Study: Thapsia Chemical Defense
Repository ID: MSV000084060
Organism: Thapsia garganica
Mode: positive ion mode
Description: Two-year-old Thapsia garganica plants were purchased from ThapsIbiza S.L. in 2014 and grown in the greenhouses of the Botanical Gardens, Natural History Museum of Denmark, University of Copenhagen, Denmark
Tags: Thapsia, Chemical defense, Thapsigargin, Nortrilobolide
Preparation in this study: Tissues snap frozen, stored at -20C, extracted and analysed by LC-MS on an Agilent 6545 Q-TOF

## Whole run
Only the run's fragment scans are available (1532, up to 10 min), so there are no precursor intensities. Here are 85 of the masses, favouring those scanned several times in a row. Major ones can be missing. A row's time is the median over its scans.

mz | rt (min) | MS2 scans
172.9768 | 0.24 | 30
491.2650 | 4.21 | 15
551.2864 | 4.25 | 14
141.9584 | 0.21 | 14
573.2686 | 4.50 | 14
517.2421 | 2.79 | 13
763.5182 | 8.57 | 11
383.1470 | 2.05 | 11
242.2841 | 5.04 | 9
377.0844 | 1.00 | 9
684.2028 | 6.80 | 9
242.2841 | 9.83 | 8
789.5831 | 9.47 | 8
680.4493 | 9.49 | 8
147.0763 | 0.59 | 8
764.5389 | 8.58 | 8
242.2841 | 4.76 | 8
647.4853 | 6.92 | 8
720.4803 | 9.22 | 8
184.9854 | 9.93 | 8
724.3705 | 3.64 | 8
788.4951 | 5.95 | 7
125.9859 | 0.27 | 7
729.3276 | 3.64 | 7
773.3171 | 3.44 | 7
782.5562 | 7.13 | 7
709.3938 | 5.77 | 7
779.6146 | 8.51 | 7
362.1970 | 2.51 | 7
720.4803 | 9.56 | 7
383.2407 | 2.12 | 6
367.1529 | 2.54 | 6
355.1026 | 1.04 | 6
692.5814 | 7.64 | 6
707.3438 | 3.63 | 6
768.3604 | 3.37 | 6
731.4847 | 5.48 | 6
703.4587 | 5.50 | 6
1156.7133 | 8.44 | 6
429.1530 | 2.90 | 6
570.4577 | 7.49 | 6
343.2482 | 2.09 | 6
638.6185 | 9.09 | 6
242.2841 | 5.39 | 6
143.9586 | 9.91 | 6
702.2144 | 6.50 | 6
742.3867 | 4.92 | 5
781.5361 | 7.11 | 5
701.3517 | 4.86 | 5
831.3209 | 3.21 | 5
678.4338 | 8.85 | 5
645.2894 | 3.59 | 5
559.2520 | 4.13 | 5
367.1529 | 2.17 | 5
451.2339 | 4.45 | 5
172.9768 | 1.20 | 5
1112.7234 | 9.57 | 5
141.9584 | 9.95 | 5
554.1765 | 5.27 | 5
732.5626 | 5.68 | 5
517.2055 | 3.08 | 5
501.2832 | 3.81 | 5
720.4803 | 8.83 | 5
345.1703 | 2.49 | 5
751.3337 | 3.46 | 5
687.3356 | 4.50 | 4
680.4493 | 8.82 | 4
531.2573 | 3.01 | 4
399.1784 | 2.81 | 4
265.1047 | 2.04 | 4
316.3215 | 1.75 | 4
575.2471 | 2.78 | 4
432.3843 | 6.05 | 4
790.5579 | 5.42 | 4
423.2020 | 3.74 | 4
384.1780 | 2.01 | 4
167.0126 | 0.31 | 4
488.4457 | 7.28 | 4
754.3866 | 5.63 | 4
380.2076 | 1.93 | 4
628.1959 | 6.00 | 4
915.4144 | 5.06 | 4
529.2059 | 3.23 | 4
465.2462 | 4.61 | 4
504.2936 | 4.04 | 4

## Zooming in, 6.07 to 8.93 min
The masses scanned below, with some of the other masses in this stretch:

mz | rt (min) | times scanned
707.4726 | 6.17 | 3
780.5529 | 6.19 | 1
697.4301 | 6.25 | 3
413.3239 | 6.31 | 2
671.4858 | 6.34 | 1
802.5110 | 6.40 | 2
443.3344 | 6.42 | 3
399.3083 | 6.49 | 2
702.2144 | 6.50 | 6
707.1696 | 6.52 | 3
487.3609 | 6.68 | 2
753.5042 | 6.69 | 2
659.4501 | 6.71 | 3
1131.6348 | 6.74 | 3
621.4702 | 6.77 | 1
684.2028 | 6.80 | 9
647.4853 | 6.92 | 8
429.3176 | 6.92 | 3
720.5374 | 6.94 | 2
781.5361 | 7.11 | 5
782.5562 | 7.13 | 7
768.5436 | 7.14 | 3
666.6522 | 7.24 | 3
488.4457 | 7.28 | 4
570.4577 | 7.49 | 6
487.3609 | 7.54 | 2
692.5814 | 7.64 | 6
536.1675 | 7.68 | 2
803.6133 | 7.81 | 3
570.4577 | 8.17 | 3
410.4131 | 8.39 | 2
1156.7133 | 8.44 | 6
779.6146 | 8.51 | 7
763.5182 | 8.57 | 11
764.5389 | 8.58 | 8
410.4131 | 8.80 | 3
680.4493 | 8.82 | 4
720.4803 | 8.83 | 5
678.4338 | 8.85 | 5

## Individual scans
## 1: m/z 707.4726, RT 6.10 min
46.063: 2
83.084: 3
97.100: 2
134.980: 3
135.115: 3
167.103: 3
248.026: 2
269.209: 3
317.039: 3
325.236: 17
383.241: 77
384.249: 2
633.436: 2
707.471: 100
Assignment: Best ion formula, uncertain: C38H68NaO10+. Another ion of the same compound would help confirm this. Estimated probability 0.53.

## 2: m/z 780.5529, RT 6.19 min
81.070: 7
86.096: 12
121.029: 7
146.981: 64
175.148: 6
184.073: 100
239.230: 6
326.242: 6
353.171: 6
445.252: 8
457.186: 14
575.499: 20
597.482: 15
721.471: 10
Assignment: Likely the lipid PC 36:5 (C44H78NO8P, [M+H]+). Estimated probability 0.77.
Fragment ions: 575.499 C37H67O4+ | 457.186 C21H32NO8P+• | 353.171 C15H30O7P+ | 326.242 C15H37NO4P+ | 184.073 C5H15NO4P+ | 175.148 C13H19+ | 121.029 C7H5O2+ | 86.096 C5H12N+ | 81.070 C6H9+

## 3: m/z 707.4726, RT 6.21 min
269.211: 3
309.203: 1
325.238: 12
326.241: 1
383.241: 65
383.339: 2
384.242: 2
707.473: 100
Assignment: Best ion formula, uncertain: C38H68NaO10+. Another ion of the same compound would help confirm this. Estimated probability 0.67.
Fragment ions: 707.473 C38H68NaO10+ precursor | 325.238 C19H33O4+

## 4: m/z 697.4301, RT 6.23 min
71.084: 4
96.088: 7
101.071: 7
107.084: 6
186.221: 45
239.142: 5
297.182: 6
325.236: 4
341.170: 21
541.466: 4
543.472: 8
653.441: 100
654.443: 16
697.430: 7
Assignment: Precursor loses CO2 to 653.441. By mass alone: 101.071 C4H9N2O+.

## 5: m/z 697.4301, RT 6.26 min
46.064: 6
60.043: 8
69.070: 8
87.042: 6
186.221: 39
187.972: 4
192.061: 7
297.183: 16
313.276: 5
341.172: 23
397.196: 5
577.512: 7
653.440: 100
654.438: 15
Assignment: Precursor loses CO2 to 653.440. By mass alone: 69.070 C5H9+, 60.043 C2H6NO+.

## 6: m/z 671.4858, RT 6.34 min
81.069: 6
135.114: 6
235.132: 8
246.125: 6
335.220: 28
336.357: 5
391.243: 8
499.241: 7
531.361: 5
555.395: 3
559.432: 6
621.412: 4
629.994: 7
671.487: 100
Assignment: Best ion formula, uncertain: C39H68NaO7+. This scan alone may not settle the call. Estimated probability 0.71.
Fragment ions: 671.487 C39H68NaO7+ precursor | 531.361 C30H52NaO6+ | 391.243 C21H36NaO5+ | 246.125 C15H18O3+• | 235.132 C14H19O3+ | 81.069 C6H9+
Chance of each structure for C39H68O7 [M+Na]+: Uvaricin, CCCCCCCCCCC(OC(C)=O)C1CCC(C2CCC(C(O)CCCCCCCCCCCCC3=CC(C)OC3=O)O2)O1 0.16 | CCCCCCCCCCCCC(OC(C)=O)C1CCC(C(CCCCCCCCCCCCC2=CC(C)OC2=O)OC(C)=O)O1 0.03 | CCCCCCCCCCC(OC(C)=O)C1CCC(C2CCC(C(O)CCCCCCCCCCCCC3C=C(C)OC3=O)O2)O1 0.03 | not listed 0.78

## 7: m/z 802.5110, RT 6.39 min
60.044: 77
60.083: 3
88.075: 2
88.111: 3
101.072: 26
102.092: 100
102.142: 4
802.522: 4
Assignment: By mass alone: 102.092 C5H12NO+, 101.072 C4H9N2O+, 60.044 C2H6NO+.

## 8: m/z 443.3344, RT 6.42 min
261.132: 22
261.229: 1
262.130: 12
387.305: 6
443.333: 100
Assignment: Best ion formula, uncertain: C23H48NaO6+. This scan alone may not settle the call. Estimated probability 0.87.
Fragment ions: 443.333 C23H48NaO6+ precursor | 261.132 C10H22NaO6+
Chance of each structure for C23H48O6 [M+Na]+: 2-[2-[2-[2-(2-tridecoxyethoxy)ethoxy]ethoxy]ethoxy]ethanol, CCCCCCCCCCCCCOCCOCCOCCOCCOCCO 0.12 | CC(C)CCCCCCCCCCOCCOCCOCCOCCOCCO 0.06 | CC(C)CC(C)CCCC(C)CCOCCOCCOCCOCCOCCO 0.04 | CC(C)CC(C)CC(C)CC(C)COCCOCCOCCOCCOCCO 0.03 | CCC(CCCCCCOCCOCCOCCOCCOCCO)CC(C)C 0.03 | not listed 0.72

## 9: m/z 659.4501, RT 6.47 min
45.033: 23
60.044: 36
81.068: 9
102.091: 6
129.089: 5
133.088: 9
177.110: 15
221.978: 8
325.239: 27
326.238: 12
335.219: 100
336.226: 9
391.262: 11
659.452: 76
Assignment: By mass alone: 60.044 C2H6NO+, 45.033 C2H5O+.

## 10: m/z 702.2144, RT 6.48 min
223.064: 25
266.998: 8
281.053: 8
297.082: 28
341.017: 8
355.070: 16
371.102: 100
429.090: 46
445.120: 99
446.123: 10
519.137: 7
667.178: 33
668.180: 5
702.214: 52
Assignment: Likely siloxane background ion. Estimated probability 0.95.

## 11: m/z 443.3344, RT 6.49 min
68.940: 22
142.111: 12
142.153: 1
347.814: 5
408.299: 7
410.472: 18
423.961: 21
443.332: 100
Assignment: Best ion formula, uncertain: C23H48NaO6+. This scan alone may not settle the call.

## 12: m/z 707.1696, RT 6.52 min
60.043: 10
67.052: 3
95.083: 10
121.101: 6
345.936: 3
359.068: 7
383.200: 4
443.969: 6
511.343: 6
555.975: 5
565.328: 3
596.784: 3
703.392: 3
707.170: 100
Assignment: By mass alone: 121.101 C9H13+.

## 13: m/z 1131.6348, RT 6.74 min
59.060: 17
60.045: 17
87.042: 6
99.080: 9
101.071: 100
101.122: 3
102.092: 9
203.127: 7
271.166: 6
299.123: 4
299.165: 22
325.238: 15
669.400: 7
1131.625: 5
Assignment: By mass alone: 102.092 C5H12NO+, 101.071 C4H9N2O+, 60.045 C2H6NO+, 59.060 C2H7N2+.

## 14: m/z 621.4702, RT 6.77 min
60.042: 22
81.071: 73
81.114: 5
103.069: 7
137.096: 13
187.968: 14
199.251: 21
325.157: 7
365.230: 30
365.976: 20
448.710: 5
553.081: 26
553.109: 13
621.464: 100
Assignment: By mass alone: 137.096 C9H13O+, 81.071 C6H9+.

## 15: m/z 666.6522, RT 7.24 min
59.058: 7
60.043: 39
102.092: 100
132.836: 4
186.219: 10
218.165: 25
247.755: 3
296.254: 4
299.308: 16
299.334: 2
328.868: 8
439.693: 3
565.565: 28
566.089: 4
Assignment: By mass alone: 102.092 C5H12NO+, 60.043 C2H6NO+. Tentative formulas, best first: C46H84NO+, score 0.78.

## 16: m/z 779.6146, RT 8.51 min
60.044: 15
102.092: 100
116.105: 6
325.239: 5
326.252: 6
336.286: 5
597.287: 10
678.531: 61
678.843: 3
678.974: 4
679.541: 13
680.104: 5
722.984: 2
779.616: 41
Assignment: By mass alone: 102.092 C5H12NO+, 60.044 C2H6NO+.

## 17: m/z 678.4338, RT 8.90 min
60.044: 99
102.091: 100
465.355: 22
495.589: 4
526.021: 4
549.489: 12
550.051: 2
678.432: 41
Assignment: By mass alone: 60.044 C2H6NO+. Tentative formulas, best first: C36H65KNO8+, score 0.16.

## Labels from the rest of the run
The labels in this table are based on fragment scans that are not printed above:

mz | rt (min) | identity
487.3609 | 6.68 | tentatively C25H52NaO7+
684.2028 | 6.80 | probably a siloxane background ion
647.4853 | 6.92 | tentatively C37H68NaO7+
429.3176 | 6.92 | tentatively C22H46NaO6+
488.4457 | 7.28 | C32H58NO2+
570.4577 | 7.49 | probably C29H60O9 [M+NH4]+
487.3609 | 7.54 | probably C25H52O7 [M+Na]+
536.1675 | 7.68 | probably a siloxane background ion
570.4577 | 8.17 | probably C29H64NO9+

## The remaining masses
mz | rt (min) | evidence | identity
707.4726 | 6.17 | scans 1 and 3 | tentatively C38H68NaO10+
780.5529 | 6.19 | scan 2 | likely PC 36:5, C44H78NO8P [M+H]+
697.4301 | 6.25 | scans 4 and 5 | unassigned
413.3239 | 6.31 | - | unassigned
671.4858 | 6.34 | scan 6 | tentatively C39H68NaO7+
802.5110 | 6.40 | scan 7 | unassigned
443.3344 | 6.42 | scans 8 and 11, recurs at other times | tentatively C23H48NaO6+ (perhaps background, or a peak's tail)
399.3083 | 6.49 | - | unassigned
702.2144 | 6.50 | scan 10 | probably a siloxane background ion
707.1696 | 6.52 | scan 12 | unassigned
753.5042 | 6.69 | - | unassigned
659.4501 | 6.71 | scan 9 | unassigned
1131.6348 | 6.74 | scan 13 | unassigned
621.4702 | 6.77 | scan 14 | unassigned
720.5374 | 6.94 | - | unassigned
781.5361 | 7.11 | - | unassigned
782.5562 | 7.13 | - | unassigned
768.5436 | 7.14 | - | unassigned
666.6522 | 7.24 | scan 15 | unassigned
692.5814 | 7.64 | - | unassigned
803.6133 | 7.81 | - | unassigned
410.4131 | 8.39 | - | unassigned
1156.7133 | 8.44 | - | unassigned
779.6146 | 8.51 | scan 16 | unassigned
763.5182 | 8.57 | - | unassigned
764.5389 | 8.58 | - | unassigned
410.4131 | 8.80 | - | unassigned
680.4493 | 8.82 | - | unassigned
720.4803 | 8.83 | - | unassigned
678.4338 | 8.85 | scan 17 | unassigned